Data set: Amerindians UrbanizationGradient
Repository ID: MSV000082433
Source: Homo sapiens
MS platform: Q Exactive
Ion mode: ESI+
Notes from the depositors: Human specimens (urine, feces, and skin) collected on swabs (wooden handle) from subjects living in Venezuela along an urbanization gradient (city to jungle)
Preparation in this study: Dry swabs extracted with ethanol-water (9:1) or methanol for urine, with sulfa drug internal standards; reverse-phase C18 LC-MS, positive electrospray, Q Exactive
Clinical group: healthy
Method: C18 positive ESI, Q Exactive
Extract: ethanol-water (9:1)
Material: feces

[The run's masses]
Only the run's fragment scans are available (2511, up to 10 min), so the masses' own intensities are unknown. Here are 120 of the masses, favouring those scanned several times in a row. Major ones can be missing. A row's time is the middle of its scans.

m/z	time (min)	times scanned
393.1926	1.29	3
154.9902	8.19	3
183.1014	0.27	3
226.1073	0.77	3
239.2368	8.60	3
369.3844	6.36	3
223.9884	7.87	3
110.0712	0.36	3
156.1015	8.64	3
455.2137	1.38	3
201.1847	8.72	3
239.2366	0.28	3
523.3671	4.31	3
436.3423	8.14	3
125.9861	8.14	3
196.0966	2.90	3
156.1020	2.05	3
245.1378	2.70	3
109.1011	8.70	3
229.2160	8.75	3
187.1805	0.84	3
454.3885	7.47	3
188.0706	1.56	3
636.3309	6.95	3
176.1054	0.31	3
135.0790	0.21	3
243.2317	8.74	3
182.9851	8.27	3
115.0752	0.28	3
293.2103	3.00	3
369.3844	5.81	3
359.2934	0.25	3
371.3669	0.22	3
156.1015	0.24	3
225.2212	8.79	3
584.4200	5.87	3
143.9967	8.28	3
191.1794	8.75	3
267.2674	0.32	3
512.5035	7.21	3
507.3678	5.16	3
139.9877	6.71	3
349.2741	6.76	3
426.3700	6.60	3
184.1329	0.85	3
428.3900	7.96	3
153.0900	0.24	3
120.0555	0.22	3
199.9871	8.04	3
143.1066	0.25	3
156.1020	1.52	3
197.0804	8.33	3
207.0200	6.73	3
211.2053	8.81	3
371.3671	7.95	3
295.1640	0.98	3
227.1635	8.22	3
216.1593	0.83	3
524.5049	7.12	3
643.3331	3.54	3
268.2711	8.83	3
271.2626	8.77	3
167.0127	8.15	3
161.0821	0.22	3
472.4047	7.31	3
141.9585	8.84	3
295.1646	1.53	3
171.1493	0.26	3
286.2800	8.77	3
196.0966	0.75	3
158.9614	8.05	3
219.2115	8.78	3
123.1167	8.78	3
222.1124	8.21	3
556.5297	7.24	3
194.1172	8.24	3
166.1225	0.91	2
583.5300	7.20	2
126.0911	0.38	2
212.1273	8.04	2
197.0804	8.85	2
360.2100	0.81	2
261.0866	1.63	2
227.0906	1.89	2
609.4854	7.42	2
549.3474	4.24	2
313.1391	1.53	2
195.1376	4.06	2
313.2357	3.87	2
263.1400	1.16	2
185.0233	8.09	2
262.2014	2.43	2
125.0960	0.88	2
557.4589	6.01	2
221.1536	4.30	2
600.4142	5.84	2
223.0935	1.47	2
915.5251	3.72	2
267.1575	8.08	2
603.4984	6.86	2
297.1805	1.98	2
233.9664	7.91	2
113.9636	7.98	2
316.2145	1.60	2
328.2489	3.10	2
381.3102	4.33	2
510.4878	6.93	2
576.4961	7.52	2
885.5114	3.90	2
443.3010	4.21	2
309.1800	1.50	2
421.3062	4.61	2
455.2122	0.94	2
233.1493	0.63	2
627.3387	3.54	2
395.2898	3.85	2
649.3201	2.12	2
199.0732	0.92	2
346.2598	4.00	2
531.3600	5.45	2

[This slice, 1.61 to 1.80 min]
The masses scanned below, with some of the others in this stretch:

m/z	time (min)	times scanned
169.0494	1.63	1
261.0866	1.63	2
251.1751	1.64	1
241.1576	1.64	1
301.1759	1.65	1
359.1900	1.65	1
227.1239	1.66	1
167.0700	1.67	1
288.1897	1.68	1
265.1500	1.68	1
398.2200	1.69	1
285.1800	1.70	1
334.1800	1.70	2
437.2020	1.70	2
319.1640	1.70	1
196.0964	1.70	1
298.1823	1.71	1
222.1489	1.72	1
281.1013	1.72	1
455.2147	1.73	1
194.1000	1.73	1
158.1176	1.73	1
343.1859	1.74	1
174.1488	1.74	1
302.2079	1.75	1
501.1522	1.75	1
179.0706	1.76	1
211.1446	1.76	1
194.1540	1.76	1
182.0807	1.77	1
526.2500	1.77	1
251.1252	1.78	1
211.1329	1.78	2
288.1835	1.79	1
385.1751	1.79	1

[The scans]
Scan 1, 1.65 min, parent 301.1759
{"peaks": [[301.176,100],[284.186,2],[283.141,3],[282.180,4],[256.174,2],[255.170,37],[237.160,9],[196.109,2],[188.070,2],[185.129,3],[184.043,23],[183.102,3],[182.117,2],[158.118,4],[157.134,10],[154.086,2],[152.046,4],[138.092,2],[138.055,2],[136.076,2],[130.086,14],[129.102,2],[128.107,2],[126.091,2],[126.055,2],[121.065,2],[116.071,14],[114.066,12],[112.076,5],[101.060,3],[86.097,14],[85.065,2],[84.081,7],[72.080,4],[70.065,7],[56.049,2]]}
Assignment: Ion formula probably C14H25N2O5+. Confidence 0.51. Likely class: Carboxylic acids and derivatives.
Peak assignments:
  56.049 = C3H6N+
  70.065 = C4H8N+
  72.080 = C4H10N+
  84.081 = C5H10N+
  85.065 = C5H9O+
  86.097 = C5H12N+
  101.060 = C5H9O2+
  112.076 = C6H10NO+
  116.071 = C5H10NO2+
  121.065 = C8H9O+
  126.055 = C6H8NO2+
  126.091 = C7H12NO+
  128.107 = C7H14NO+
  129.102 = C6H13N2O+
  130.086 = C6H12NO2+
  136.076 = C8H10NO+
  138.055 = C7H8NO2+
  138.092 = C8H12NO+
  154.086 = C8H12NO2+
  157.134 = C8H17N2O+
  158.118 = C8H16NO2+
  182.117 = C10H16NO2+
  183.102 = C10H15O3+
  185.129 = C9H17N2O2+
  188.070 = C11H10NO2+
  237.160 = C13H21N2O2+
  255.170 = C13H23N2O3+
  301.176 = C14H25N2O5+ (precursor)

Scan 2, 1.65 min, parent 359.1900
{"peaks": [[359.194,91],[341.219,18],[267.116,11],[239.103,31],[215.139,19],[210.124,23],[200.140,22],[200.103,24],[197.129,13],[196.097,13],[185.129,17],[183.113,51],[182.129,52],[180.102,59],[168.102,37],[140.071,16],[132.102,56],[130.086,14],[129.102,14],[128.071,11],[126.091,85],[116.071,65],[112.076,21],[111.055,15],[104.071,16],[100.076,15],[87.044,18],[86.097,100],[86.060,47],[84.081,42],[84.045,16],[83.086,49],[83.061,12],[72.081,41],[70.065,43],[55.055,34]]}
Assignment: Low-mass fragments fit 116.071 C5H10NO2+, 111.055 C5H7N2O+, 104.071 C4H10NO2+, 87.044 C4H7O2+, 86.097 C5H12N+, 86.060 C4H8NO+, 84.081 C5H10N+, 84.045 C4H6NO+, 83.086 C6H11+, 83.061 C4H7N2+, 72.081 C4H10N+, 70.065 C4H8N+, 55.055 C4H7+.

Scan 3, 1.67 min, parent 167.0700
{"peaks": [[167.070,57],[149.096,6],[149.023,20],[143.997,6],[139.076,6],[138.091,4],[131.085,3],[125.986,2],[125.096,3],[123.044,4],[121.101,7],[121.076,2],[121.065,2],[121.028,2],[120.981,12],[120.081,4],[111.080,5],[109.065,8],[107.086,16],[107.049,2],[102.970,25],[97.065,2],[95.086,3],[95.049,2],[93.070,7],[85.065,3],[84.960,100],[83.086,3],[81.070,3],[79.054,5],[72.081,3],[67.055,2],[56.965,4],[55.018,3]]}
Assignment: Ion C9H11O3+, likely [M+H]+ of C9H10O3; structure open. Much of the strong signal is not assigned to this ion.

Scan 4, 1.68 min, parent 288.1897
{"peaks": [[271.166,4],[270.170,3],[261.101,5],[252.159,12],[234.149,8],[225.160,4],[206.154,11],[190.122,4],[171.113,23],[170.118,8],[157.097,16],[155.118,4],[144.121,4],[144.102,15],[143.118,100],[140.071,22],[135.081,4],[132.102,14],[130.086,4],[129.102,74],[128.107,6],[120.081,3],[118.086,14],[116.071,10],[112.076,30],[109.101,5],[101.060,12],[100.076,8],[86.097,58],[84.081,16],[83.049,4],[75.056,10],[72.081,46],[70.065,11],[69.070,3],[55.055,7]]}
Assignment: Formula candidates: C13H26N3O4+, score 0.55. Top candidate: [M+H]+ of C13H25N3O4. Under C13H26N3O4+: fragment formulas: 171.113 C8H15N2O2+, 170.118 C9H16NO2+, 157.097 C7H13N2O2+, 155.118 C8H15N2O+, 144.102 C7H14NO2+, 143.118 C7H15N2O+, 140.071 C7H10NO2+, 132.102 C6H14NO2+, 130.086 C6H12NO2+, 129.102 C6H13N2O+, 128.107 C7H14NO+, 118.086 C5H12NO2+, 116.071 C5H10NO2+, 112.076 C6H10NO+, 109.101 C8H13+, 101.060 C5H9O2+, 100.076 C5H10NO+, 86.097 C5H12N+, 84.081 C5H10N+, 83.049 C5H7O+, 75.056 C2H7N2O+, 72.081 C4H10N+, 70.065 C4H8N+, 55.055 C4H7+. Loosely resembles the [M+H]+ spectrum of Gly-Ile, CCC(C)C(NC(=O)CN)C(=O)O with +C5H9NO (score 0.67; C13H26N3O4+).

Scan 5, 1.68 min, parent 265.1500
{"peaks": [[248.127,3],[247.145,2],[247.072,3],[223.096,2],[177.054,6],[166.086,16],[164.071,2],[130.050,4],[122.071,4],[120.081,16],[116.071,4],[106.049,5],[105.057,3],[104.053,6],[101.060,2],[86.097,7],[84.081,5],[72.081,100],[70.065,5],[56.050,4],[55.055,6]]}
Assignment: Low-mass fragments fit 120.081 C8H10N+, 86.097 C5H12N+, 84.081 C5H10N+, 72.081 C4H10N+, 55.055 C4H7+.

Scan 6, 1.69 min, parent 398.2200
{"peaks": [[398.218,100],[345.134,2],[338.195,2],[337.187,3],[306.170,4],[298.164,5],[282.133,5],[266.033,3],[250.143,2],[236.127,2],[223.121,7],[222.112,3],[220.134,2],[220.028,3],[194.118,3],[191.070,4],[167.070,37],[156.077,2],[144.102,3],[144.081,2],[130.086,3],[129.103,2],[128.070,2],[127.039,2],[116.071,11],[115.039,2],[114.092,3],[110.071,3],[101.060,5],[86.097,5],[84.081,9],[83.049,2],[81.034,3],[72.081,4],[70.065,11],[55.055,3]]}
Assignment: Low-mass fragments fit 116.071 C5H10NO2+, 86.097 C5H12N+, 84.081 C5H10N+, 72.081 C4H10N+, 70.065 C4H8N+, 55.055 C4H7+.

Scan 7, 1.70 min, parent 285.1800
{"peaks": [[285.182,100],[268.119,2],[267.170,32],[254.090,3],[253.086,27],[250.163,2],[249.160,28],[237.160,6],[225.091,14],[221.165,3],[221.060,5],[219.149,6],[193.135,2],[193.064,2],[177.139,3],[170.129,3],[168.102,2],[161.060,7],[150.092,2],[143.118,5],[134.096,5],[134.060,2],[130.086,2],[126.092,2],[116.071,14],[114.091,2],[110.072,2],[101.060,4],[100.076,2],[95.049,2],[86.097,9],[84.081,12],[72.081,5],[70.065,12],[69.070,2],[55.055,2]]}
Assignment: Ion formula probably C14H25N2O4+. Confidence 0.82.
Peak assignments:
  55.055 = C4H7+
  69.070 = C5H9+
  70.065 = C4H8N+
  72.081 = C4H10N+
  84.081 = C5H10N+
  86.097 = C5H12N+
  95.049 = C6H7O+
  100.076 = C5H10NO+
  101.060 = C5H9O2+
  114.091 = C6H12NO+
  116.071 = C5H10NO2+
  126.092 = C7H12NO+
  130.086 = C6H12NO2+
  134.060 = C8H8NO+
  134.096 = C9H12N+
  143.118 = C7H15N2O+
  150.092 = C9H12NO+
  168.102 = C9H14NO2+
  177.139 = C11H17N2+
  193.135 = C11H17N2O+
  219.149 = C13H19N2O+
  221.165 = C13H21N2O+
  237.160 = C13H21N2O2+
  249.160 = C14H21N2O2+
  267.170 = C14H23N2O3+
  285.182 = C14H25N2O4+ (precursor)

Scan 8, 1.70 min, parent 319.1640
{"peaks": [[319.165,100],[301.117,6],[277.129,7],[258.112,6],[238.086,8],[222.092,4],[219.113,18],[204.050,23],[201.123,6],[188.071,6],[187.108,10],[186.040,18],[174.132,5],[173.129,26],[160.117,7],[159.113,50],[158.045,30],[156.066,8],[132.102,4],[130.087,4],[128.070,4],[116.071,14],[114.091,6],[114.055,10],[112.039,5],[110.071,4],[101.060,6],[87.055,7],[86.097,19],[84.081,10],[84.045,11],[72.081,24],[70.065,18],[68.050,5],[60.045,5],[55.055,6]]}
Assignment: Low-mass fragments fit 116.071 C5H10NO2+, 114.055 C5H8NO2+, 112.039 C5H6NO2+, 87.055 C3H7N2O+, 86.097 C5H12N+, 84.081 C5H10N+, 84.045 C4H6NO+, 72.081 C4H10N+, 70.065 C4H8N+, 68.050 C4H6N+, 60.045 C2H6NO+, 55.055 C4H7+. Formula candidates: C17H23N2O4+, score 0.27.

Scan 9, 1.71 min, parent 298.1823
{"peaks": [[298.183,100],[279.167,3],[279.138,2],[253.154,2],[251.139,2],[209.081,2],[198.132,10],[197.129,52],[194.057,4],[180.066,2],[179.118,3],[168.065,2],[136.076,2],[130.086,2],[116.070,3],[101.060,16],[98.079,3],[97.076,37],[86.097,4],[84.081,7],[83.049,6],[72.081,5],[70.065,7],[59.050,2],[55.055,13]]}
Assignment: Ion formula probably C19H24NO2+. This scan alone may not settle the call.

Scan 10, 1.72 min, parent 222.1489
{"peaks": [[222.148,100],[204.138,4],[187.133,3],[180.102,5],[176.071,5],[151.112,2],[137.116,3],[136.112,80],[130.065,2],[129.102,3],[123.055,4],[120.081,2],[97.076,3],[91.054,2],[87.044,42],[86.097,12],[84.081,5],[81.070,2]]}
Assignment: Composition C13H20NO2+; not identified further. This scan alone may not settle the call. Confidence 0.95.
Peak assignments:
  84.081 = C5H10N+
  86.097 = C5H12N+
  87.044 = C4H7O2+
  136.112 = C9H14N+
  180.102 = C10H14NO2+
  204.138 = C13H18NO+
  222.148 = C13H20NO2+ (precursor)

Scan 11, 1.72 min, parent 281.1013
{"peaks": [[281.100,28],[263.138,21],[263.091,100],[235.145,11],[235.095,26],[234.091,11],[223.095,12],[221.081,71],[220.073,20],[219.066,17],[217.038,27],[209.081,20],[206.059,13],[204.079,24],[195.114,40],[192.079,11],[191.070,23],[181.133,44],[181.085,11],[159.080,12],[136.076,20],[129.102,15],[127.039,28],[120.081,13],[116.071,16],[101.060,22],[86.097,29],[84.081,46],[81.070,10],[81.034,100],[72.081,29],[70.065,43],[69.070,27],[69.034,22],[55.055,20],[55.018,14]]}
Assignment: Losses from the precursor: H2O to 263.091, CH2O2 to 235.095, C2H4O2 to 221.081. Low-mass fragments fit 120.081 C8H10N+, 116.071 C5H10NO2+, 86.097 C5H12N+, 84.081 C5H10N+, 81.070 C6H9+, 72.081 C4H10N+, 70.065 C4H8N+, 69.070 C5H9+, 55.055 C4H7+, 55.018 C3H3O+.

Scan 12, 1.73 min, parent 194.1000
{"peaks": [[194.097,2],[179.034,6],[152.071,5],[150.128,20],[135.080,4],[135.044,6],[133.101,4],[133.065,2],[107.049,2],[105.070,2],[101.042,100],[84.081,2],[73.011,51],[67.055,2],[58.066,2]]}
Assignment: Ion C11H16NS+, likely [M+H]+ of C11H15NS; structure open. Confidence 0.76.
Structure candidates for C11H15NS [M+H]+, most likely first:
  N-phenylthian-4-amine, c1ccc(NC2CCSCC2)cc1: 19%
  N-phenylthian-3-amine, c1ccc(NC2CCCSC2)cc1: 7%
  N-phenylthian-2-amine, c1ccc(NC2CCCCS2)cc1: 5%
  not listed: 69%
Peak assignments:
  73.011 = C3H5S+
  101.042 = C5H9S+
  150.128 = C10H16N+

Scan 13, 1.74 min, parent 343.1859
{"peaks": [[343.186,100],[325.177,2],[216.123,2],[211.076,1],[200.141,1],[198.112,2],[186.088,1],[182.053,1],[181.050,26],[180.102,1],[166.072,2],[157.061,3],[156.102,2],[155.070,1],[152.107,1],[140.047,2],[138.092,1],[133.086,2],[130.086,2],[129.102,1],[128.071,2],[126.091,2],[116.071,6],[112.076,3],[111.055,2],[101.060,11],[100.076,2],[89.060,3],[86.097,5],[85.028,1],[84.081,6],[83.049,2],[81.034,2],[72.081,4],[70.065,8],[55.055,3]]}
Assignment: Formula candidates: C16H27N2O6+, score 0.88. Top candidate: [M+H]+ of C16H26N2O6. Under C16H27N2O6+: fragments: 325.177 C16H25N2O5+, 216.123 C10H18NO4+, 211.076 C14H11O2+, 198.112 C10H16NO3+, 181.050 C9H9O4+, 180.102 C10H14NO2+, 166.072 C5H12NO5+, 157.061 C6H9N2O3+, 156.102 C8H14NO2+, 155.070 C8H11O3+, 152.107 C9H14NO+, 138.092 C8H12NO+, 133.086 C6H13O3+, 130.086 C6H12NO2+, 129.102 C6H13N2O+, 128.071 C6H10NO2+, 126.091 C7H12NO+, 116.071 C5H10NO2+, 112.076 C6H10NO+, 111.055 C5H7N2O+, 101.060 C5H9O2+, 100.076 C5H10NO+, 89.060 C4H9O2+, 86.097 C5H12N+, 85.028 C4H5O2+, 84.081 C5H10N+, 83.049 C5H7O+, 81.034 C5H5O+, 72.081 C4H10N+, 70.065 C4H8N+, 55.055 C4H7+.

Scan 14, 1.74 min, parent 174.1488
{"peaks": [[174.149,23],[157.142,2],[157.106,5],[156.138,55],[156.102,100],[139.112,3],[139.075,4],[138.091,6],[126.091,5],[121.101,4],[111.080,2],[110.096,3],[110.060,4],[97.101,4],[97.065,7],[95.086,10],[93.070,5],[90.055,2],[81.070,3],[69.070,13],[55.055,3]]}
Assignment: Composition C9H20NO2+; not identified further.

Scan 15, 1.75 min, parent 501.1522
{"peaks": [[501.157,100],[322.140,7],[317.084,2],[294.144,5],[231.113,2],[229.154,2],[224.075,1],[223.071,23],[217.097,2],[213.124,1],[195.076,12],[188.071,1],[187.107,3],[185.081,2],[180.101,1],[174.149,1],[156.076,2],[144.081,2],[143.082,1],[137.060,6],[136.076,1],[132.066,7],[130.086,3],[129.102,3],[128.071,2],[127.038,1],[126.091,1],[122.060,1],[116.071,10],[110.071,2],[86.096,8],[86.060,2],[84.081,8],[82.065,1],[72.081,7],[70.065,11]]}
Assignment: Low-mass fragments fit 144.081 C10H10N+, 132.066 C5H10NO3+, 116.071 C5H10NO2+, 86.096 C5H12N+, 86.060 C4H8NO+, 84.081 C5H10N+, 72.081 C4H10N+, 70.065 C4H8N+.

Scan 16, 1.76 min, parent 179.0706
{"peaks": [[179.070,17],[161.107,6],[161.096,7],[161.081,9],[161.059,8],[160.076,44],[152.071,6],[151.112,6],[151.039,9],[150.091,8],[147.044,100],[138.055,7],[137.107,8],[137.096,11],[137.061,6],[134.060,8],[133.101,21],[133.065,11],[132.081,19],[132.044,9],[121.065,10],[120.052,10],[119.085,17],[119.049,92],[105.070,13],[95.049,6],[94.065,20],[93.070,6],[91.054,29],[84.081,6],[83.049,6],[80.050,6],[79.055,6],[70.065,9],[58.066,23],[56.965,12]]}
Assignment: [M+H]+ of C10H10O3; a weak lead is Methyl 4-hydroxycinnamate, COC(=O)C=Cc1ccc(O)cc1 or something close to it. This scan alone may not settle the call. Confidence 0.58.
Structure candidates for C10H10O3 [M+H]+, most likely first:
  Methyl 4-hydroxycinnamate, COC(=O)C=Cc1ccc(O)cc1: 22%
  not listed: 78%
Peak assignments:
  79.055 = C6H7+
  83.049 = C5H7O+
  91.054 = C7H7+
  93.070 = C7H9+
  95.049 = C6H7O+
  105.070 = C8H9+
  119.049 = C8H7O+
  121.065 = C8H9O+
  133.065 = C9H9O+
  137.061 = C8H9O2+
  147.044 = C9H7O2+
  151.039 = C8H7O3+
  161.059 = C10H9O2+
  179.070 = C10H11O3+ (precursor)

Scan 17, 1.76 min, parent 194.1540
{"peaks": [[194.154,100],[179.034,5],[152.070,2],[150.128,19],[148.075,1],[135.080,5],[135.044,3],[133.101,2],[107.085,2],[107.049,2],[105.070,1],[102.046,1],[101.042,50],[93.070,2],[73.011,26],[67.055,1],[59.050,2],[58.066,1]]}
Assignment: Ion formula probably C12H20NO+.

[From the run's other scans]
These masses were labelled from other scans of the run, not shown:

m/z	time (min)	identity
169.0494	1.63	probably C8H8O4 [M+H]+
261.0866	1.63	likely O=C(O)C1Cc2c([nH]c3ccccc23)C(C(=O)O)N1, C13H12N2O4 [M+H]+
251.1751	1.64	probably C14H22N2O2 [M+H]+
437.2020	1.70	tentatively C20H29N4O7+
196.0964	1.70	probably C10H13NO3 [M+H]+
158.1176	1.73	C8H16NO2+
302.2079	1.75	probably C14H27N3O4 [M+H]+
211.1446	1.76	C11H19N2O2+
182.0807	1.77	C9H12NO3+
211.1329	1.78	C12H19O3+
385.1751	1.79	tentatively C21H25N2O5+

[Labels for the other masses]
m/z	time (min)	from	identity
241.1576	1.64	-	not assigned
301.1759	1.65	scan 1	tentatively C14H25N2O5+
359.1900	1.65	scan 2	not assigned
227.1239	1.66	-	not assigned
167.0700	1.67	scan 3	probably C9H10O3 [M+H]+ (the spectrum may be mixed)
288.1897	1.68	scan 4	not assigned
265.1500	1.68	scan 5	not assigned
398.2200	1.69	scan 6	not assigned
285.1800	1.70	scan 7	tentatively C14H25N2O4+
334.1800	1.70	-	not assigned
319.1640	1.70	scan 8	not assigned
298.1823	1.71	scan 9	tentatively C19H24NO2+
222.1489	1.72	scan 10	probably C13H20NO2+
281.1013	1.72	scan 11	not assigned
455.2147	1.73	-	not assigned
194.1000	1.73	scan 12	probably C11H15NS [M+H]+
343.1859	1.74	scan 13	not assigned
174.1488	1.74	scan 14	probably C9H20NO2+
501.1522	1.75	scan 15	not assigned
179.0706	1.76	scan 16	tentatively Methyl 4-hydroxycinnamate or an isomer, C10H10O3 [M+H]+
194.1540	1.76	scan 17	tentatively C12H20NO+
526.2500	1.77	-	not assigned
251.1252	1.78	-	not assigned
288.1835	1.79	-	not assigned